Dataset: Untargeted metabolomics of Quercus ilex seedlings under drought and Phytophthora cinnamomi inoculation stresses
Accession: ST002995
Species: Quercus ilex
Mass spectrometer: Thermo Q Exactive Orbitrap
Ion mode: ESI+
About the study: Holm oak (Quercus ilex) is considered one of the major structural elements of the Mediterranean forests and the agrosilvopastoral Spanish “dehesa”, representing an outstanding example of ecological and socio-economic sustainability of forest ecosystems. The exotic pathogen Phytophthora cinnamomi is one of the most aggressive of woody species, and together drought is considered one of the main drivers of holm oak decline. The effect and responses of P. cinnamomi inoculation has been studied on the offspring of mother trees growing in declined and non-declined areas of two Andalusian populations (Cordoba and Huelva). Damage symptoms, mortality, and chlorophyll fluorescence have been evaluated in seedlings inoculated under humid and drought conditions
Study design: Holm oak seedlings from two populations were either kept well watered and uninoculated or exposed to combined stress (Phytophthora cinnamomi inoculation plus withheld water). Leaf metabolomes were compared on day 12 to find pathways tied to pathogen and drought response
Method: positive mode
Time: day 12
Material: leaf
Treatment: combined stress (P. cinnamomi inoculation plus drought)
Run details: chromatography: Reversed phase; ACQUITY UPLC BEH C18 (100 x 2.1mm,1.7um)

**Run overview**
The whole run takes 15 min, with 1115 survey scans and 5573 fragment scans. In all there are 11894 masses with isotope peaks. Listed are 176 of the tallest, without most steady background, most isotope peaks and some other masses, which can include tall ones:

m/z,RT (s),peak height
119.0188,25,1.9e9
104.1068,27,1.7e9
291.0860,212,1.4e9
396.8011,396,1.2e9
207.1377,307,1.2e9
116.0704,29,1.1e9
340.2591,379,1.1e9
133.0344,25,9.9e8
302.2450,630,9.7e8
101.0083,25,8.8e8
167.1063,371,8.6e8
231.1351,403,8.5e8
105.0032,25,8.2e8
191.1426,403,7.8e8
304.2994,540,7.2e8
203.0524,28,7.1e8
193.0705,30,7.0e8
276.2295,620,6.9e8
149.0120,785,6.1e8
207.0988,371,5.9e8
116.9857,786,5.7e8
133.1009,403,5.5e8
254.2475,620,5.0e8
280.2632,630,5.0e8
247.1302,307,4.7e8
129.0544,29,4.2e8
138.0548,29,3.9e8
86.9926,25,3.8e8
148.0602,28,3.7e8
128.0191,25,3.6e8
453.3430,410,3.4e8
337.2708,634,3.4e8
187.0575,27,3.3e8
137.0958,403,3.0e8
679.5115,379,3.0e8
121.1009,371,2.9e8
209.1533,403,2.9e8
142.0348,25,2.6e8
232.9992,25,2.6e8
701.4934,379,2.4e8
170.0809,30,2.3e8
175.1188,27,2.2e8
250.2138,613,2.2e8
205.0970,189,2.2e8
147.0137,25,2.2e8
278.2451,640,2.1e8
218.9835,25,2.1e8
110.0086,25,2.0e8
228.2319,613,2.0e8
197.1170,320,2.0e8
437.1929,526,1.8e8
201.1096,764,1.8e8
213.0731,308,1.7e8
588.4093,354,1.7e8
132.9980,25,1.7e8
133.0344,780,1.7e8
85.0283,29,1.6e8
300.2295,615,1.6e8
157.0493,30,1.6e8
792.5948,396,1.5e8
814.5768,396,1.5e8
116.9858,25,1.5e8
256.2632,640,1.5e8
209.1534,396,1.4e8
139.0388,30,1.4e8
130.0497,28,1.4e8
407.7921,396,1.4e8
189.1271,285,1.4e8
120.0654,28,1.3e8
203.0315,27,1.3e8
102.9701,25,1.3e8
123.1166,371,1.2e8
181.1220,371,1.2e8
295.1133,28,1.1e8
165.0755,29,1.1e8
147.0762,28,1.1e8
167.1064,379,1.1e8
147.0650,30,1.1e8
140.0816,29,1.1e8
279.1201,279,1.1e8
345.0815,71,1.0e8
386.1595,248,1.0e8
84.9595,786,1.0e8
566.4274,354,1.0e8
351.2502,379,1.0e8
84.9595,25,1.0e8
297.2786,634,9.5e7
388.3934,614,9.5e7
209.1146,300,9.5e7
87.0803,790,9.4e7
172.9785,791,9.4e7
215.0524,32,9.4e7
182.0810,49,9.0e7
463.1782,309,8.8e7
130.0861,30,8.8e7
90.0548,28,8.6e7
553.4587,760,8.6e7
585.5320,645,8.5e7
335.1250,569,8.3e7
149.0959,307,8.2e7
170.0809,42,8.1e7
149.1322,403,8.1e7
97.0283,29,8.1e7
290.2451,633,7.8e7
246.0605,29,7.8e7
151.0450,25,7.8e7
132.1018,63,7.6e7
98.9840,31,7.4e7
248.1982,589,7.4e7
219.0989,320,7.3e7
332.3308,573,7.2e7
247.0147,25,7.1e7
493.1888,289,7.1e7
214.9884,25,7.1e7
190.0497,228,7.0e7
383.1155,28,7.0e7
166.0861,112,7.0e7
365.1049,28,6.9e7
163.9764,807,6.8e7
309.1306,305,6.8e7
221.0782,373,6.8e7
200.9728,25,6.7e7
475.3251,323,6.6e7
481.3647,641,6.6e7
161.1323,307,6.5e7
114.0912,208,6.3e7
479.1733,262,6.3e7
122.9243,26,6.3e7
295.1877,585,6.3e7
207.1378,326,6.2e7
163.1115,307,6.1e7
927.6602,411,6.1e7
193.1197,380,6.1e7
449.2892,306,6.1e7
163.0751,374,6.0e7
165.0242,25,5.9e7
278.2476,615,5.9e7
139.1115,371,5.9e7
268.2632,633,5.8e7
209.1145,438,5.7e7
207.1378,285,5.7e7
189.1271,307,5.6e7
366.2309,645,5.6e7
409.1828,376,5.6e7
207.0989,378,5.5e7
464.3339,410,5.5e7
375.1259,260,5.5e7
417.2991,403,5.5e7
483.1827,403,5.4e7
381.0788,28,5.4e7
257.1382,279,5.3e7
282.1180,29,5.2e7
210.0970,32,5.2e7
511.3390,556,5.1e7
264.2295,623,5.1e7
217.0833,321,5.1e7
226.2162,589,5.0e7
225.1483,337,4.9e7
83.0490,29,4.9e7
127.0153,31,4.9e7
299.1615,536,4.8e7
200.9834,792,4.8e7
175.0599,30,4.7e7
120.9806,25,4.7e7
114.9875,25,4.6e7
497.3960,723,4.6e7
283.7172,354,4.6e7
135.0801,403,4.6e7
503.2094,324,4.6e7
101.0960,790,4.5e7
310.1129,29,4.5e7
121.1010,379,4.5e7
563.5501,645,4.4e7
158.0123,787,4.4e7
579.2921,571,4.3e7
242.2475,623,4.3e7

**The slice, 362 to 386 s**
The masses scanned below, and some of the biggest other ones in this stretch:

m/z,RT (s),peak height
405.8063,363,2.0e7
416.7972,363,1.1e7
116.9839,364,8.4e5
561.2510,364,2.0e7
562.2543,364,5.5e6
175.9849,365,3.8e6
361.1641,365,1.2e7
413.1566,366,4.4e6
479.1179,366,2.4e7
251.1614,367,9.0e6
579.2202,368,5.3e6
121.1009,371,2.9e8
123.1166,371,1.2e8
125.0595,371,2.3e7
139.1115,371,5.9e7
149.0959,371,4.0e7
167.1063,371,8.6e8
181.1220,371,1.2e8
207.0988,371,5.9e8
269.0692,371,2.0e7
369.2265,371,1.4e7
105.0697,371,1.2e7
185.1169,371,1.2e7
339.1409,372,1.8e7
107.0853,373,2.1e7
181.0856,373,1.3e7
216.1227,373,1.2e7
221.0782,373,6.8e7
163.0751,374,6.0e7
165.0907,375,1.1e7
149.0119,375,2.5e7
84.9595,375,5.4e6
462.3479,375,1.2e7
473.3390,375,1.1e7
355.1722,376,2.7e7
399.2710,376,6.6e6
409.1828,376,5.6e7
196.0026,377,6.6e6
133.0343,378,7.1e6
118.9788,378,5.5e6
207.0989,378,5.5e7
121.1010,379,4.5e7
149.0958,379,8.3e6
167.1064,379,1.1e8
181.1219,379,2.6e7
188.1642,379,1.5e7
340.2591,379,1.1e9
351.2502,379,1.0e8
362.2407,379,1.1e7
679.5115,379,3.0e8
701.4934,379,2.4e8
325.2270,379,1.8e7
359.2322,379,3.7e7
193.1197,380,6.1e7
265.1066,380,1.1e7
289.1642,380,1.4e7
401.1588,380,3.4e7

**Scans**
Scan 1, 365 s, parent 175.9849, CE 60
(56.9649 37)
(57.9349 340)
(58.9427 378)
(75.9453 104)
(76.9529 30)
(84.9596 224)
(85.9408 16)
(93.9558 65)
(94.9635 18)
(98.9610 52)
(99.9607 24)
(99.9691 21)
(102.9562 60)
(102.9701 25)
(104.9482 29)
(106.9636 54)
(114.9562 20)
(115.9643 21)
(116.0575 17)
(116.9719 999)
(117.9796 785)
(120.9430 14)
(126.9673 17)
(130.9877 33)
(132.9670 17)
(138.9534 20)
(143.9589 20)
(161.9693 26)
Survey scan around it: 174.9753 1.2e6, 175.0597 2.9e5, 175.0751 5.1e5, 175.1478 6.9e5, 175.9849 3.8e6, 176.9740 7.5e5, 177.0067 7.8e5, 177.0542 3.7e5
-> Reads as inorganic or metal-containing ion. Estimated probability 0.80.

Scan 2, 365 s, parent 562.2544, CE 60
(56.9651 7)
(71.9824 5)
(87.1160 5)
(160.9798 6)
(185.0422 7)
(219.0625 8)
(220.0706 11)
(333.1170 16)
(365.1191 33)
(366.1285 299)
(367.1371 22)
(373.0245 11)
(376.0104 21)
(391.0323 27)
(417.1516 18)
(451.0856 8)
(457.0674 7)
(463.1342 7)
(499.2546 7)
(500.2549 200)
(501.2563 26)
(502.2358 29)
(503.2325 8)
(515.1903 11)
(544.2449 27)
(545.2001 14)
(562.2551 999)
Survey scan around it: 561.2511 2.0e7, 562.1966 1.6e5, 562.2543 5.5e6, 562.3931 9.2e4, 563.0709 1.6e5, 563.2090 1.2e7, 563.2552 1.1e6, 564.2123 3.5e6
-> Likely formula C24H42O13 ([M+Na]+, ion C24H42NaO13+). What was isolated is the M+1 isotope of that ion. Estimated probability 0.91.

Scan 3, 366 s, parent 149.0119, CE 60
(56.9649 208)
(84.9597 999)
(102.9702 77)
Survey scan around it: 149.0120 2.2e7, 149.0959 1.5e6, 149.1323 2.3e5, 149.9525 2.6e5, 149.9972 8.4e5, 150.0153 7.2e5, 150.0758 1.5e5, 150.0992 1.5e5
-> Likely calcium adduct ion: CaC3H9O4+. Estimated probability 0.96.

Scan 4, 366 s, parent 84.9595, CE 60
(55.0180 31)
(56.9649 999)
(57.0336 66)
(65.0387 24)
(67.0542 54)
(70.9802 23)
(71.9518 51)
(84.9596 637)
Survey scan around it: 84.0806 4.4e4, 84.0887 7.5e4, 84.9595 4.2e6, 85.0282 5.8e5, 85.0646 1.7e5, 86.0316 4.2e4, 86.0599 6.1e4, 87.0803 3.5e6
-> Reads as inorganic or metal-containing ion. Estimated probability 0.80.

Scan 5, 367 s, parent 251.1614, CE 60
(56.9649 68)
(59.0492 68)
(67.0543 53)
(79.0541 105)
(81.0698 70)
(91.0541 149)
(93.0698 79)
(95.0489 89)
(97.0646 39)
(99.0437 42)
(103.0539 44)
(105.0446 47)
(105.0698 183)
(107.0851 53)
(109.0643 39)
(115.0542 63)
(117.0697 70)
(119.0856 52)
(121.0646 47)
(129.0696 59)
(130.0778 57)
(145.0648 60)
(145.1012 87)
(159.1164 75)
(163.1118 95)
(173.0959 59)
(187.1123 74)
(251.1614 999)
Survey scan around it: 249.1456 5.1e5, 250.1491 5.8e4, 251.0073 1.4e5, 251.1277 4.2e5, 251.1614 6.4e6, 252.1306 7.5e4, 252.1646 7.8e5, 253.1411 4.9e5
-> Tentative composition C13H24NaO3+. Estimated probability 0.74.
Peaks: 251.1614 C13H24NaO3+ (precursor); 163.1118 C11H15O+; 159.1164 C12H15+; 145.1012 C11H13+; 121.0646 C8H9O+; 119.0856 C9H11+; 117.0697 C9H9+; 109.0643 C7H9O+; 107.0851 C8H11+; 105.0698 C8H9+; 103.0539 C8H7+; 99.0437 C5H7O2+; 97.0646 C6H9O+; 95.0489 C6H7O+; 93.0698 C7H9+; 91.0541 C7H7+; 81.0698 C6H9+; 79.0541 C6H7+; 67.0543 C5H7+; 59.0492 C3H7O+

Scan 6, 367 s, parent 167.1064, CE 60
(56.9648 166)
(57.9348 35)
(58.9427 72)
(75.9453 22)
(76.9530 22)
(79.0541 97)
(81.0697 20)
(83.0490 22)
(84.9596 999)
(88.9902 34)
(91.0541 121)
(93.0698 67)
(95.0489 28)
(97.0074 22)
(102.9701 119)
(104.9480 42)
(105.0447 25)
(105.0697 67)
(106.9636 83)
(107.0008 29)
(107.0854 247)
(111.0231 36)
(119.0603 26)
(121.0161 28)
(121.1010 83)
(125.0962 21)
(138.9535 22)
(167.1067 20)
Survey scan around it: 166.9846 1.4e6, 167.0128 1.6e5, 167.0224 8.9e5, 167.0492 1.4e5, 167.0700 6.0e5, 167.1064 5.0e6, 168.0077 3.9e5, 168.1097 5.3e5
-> Likely formula C10H14O2 ([M+H]+, ion C10H15O2+). Much of the strong signal is not assigned to this ion.

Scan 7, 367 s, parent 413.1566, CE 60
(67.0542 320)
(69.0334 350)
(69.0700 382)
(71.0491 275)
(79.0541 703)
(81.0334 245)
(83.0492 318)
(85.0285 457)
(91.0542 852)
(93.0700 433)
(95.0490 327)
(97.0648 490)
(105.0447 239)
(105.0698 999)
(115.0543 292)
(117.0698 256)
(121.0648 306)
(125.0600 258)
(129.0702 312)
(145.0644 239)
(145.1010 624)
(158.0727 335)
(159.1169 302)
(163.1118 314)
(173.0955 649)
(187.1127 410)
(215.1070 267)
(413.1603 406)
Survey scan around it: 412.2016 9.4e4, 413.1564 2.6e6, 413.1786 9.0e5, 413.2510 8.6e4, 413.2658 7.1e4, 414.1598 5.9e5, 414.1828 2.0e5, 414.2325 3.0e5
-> Tentative composition C21H26NaO7+. This spectrum alone may not be enough to confirm it. Estimated probability 0.68.
Peaks: 413.1603 C21H26NaO7+ (precursor); 215.1070 C14H15O2+; 173.0955 C12H13O+; 163.1118 C11H15O+; 159.1169 C12H15+; 158.0727 C11H10O+•; 145.1010 C11H13+; 145.0644 C10H9O+; 129.0702 C10H9+; 125.0600 C7H9O2+; 121.0648 C8H9O+; 117.0698 C9H9+; 115.0543 C9H7+; 105.0698 C8H9+; 97.0648 C6H9O+; 95.0490 C6H7O+; 93.0700 C7H9+; 91.0542 C7H7+; 85.0285 C4H5O2+; 83.0492 C5H7O+; 81.0334 C5H5O+; 79.0541 C6H7+; 71.0491 C4H7O+; 69.0700 C5H9+; 69.0334 C4H5O+; 67.0542 C5H7+

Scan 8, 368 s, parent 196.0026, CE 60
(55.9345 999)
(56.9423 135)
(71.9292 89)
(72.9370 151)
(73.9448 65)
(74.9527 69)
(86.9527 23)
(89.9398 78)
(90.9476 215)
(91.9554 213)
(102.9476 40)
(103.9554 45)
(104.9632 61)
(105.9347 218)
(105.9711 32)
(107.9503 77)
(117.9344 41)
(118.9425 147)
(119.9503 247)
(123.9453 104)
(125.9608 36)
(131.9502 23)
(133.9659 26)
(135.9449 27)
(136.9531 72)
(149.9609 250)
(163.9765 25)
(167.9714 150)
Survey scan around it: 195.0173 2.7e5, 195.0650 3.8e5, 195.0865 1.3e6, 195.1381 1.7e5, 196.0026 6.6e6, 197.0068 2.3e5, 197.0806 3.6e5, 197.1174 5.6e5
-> Reads as inorganic or metal-containing ion. Estimated probability 0.80.

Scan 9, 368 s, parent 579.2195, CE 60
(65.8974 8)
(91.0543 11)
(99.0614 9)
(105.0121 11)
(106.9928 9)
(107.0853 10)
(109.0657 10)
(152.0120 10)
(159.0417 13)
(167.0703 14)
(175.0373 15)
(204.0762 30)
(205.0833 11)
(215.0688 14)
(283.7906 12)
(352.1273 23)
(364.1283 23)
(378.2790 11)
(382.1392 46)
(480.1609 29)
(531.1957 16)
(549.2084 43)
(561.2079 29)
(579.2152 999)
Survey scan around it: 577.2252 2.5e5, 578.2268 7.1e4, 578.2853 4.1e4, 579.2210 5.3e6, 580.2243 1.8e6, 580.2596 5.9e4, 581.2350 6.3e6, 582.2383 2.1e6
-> Neutral losses: CH2O to 549.2084. Fragments with one fitting formula: 167.0703 C9H11O3+, 107.0853 C8H11+, 91.0543 C7H7+. Commonly read as 91.0543 (benzyl or tropylium), though other structures fit. Formula: undetermined. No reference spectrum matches.

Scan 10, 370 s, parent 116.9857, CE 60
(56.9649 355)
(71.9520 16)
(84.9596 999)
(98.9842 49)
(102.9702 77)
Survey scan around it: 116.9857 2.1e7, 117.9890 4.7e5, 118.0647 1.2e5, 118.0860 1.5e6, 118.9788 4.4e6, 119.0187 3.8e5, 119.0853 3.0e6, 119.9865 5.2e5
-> Reads as inorganic or metal-containing ion. Estimated probability 0.80.

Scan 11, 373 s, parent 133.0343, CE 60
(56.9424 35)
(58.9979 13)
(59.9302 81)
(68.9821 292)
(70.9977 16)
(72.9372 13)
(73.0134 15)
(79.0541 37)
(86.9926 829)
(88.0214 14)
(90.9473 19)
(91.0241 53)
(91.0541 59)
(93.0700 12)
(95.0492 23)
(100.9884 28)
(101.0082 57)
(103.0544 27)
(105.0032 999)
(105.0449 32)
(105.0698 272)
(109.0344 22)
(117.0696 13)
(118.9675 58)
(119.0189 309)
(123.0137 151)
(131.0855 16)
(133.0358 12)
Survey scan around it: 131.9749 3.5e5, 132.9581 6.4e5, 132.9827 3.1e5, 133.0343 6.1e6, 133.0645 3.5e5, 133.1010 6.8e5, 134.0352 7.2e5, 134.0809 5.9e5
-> Likely magnesium adduct ion: MgC3H9O4+. Estimated probability 0.97.

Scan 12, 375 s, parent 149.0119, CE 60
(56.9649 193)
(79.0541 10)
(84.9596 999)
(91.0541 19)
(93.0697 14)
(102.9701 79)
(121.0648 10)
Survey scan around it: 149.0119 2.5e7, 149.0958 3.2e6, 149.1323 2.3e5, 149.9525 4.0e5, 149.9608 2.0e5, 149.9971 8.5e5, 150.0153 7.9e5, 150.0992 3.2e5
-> Likely calcium adduct ion: CaC3H9O4+. Estimated probability 0.96.

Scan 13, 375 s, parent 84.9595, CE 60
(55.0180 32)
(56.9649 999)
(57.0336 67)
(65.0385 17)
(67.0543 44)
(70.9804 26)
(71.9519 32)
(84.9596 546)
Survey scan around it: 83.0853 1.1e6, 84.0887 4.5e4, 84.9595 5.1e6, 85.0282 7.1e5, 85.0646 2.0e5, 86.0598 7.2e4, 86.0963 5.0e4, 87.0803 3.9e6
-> Reads as inorganic or metal-containing ion. Estimated probability 0.80.

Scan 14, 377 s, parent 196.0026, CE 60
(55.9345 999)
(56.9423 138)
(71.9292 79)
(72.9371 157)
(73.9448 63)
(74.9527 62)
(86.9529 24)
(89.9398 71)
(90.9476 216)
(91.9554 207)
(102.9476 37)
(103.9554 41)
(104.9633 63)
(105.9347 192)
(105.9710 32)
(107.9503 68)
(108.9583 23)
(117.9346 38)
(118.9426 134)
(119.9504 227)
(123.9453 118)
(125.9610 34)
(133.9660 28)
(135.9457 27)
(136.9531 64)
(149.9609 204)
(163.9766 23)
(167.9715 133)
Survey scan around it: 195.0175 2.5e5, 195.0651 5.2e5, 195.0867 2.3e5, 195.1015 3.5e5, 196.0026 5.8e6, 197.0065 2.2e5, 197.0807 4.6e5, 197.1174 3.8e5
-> Reads as inorganic or metal-containing ion. Estimated probability 0.80.

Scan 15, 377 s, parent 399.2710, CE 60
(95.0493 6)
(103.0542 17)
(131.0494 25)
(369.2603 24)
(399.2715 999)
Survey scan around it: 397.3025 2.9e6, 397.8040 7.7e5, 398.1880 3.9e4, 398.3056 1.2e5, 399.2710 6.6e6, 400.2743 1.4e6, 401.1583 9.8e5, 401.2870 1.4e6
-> Tentative composition C20H40NaO6+. A better scan would help confirm this. Estimated probability 0.90.
Peaks: 399.2715 C20H40NaO6+ (precursor); 369.2603 C19H38NaO5+; 131.0494 C9H7O+; 103.0542 C8H7+; 95.0493 C6H7O+

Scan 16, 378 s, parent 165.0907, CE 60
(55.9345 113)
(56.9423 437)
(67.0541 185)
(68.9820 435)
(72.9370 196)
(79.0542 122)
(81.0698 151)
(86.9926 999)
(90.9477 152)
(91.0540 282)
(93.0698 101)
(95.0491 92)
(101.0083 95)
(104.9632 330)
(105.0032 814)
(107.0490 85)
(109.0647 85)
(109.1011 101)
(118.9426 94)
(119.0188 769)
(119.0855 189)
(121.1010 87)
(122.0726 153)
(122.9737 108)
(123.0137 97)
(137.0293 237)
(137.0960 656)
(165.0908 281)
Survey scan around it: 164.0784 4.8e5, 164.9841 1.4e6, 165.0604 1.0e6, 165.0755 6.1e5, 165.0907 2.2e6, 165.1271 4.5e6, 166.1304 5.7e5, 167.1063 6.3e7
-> Composition C10H13O2+; not identified further. A better scan would help confirm this. Much of the strong signal is not assigned to this ion. The spectrum may be mixed.

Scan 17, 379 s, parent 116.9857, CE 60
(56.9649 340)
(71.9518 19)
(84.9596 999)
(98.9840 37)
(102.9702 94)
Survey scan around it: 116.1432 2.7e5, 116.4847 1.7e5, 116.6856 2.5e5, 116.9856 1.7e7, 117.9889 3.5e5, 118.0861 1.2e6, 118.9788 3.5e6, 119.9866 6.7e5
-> Reads as inorganic or metal-containing ion. Estimated probability 0.80.

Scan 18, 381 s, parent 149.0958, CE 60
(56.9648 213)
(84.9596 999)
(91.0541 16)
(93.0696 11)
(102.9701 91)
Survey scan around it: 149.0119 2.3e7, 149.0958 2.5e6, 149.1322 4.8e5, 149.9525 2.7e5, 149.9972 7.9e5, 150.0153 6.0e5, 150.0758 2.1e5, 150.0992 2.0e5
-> Tentative composition C10H13O+. Much of the strong signal is not assigned to this ion. The spectrum may be mixed.

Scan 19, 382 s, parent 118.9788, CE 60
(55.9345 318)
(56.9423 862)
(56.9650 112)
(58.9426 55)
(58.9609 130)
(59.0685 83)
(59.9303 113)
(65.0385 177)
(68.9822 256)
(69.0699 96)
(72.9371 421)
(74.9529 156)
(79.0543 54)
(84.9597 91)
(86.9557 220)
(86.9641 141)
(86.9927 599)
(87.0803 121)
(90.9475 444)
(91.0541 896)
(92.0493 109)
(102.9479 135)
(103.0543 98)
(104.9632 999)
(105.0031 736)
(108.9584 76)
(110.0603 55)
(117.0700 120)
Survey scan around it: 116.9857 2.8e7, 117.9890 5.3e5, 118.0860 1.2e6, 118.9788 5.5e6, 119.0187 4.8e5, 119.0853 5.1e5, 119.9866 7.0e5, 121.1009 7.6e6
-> Neutral losses: C2H4 to 90.9475, C2H6O to 72.9371. Formula: undetermined. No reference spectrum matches.

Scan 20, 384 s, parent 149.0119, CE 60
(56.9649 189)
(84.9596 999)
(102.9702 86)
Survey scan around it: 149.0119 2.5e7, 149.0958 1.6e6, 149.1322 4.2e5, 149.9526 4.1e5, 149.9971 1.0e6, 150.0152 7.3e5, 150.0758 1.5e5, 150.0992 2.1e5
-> Likely calcium adduct ion: CaC3H9O4+. Estimated probability 0.96.

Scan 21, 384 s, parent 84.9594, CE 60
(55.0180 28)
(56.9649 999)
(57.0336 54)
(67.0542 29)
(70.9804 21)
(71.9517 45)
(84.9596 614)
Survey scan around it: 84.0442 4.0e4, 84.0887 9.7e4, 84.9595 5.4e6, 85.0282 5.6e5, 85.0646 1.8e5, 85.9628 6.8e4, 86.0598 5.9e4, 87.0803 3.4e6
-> Reads as inorganic or metal-containing ion. Estimated probability 0.80.

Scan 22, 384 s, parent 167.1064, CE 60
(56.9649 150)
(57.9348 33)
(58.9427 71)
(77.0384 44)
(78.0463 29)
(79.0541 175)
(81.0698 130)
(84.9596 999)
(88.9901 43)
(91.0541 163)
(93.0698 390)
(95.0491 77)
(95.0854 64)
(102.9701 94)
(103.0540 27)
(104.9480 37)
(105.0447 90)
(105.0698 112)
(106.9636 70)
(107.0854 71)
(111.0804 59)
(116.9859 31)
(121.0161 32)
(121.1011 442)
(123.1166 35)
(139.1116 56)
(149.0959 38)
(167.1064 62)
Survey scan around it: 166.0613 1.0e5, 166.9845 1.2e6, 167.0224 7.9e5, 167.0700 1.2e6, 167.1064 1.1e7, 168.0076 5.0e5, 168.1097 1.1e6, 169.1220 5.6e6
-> Likely formula C10H14O2 ([M+H]+, ion C10H15O2+). Estimated probability 0.87.
Peaks: 167.1064 C10H15O2+ (precursor); 139.1116 C9H15O+; 121.1011 C9H13+; 111.0804 C7H11O+; 107.0854 C8H11+; 105.0698 C8H9+; 95.0854 C7H11+; 95.0491 C6H7O+; 93.0698 C7H9+; 91.0541 C7H7+; 81.0698 C6H9+; 79.0541 C6H7+; 77.0384 C6H5+

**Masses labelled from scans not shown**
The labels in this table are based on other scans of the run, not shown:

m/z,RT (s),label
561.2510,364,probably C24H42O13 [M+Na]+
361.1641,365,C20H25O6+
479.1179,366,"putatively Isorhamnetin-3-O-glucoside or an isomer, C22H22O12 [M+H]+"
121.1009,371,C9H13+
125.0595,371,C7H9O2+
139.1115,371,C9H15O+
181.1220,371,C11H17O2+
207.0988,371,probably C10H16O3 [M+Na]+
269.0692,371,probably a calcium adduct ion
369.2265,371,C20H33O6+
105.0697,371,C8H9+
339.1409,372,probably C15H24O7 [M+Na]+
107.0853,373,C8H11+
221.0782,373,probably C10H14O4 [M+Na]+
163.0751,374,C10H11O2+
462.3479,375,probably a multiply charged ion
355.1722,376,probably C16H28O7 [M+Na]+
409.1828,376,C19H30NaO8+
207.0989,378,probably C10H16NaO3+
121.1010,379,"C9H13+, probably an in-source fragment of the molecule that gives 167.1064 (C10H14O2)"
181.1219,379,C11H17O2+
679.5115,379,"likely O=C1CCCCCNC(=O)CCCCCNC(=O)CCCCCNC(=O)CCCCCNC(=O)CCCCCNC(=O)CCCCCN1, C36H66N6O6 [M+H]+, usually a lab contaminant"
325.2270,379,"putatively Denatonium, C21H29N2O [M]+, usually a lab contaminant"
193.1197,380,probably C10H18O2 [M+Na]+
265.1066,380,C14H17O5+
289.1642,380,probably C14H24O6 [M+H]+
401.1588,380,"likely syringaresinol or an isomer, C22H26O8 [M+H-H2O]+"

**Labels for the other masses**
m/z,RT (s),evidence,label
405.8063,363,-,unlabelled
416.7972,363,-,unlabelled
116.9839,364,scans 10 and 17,probably an inorganic or metal-containing ion
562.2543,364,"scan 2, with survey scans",probably an isotope peak of 561.2510
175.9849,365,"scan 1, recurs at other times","probably an inorganic or metal-containing ion (perhaps background, or a peak's tail)"
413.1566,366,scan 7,tentatively C21H26NaO7+
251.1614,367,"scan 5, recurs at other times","tentatively C13H24NaO3+ (perhaps background, or a peak's tail)"
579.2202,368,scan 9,unlabelled
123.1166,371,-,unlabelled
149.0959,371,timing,probably [M+H-2H2O]+ of the molecule that gives 207.0988 (C10H16O3)
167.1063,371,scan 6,probably C10H14O2 [M+H]+ (the spectrum may be mixed)
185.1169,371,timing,probably [M+H]+ of the molecule that gives 207.0988 (C10H16O3)
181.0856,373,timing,probably [M+H-H2O]+ of the molecule that gives 221.0782 (C10H14O4)
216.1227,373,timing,probably [M+NH4]+ of the molecule that gives 221.0782 (C10H14O4)
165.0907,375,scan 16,probably C10H13O2+ (the spectrum may be mixed)
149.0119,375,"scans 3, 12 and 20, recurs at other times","probably a calcium adduct ion (perhaps background, or a peak's tail)"
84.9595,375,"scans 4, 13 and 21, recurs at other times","probably an inorganic or metal-containing ion (perhaps background, or a peak's tail)"
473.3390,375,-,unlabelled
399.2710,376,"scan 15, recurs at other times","tentatively C20H40NaO6+ (perhaps background, or a peak's tail)"
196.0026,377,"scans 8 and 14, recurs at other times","probably an inorganic or metal-containing ion (perhaps background, or a peak's tail)"
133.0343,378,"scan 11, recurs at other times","probably a magnesium adduct ion (perhaps background, or a peak's tail)"
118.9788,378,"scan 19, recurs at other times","unlabelled (perhaps background, or a peak's tail)"
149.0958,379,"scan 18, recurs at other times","tentatively C10H13O+ (the spectrum may be mixed) (perhaps background, or a peak's tail)"
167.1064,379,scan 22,probably C10H14O2 [M+H]+
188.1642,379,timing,probably [M+NH4]+ of the molecule that gives 193.1197 (C10H18O2)
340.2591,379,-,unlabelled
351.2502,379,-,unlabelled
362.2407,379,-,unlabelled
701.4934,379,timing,"probably [M+Na]+ of the molecule that gives 679.5115 (C36H66N6O6), usually a lab contaminant"
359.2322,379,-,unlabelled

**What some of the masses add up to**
- At 371 s, 3 masses probably come from one molecule, C10H16O3: 207.0988 [M+Na]+, 185.1169 [M+H]+ and 149.0959 [M+H-2H2O]+.
- At 373 s, 3 masses probably come from one molecule, C10H14O4: 221.0782 [M+Na]+, 216.1227 [M+NH4]+ and 181.0856 [M+H-H2O]+.
- At 379 s, 2 masses probably come from one molecule, likely O=C1CCCCCNC(=O)CCCCCNC(=O)CCCCCNC(=O)CCCCCNC(=O)CCCCCNC(=O)CCCCCN1 (C36H66N6O6), usually a lab contaminant: 679.5115 [M+H]+ and 701.4934 [M+Na]+.
- At 379 s, 2 masses probably come from one molecule, C10H14O2: 167.1064 [M+H]+ and 121.1010 fragment.
- At 380 s, 2 masses probably come from one molecule, C10H18O2: 193.1197 [M+Na]+ and 188.1642 [M+NH4]+.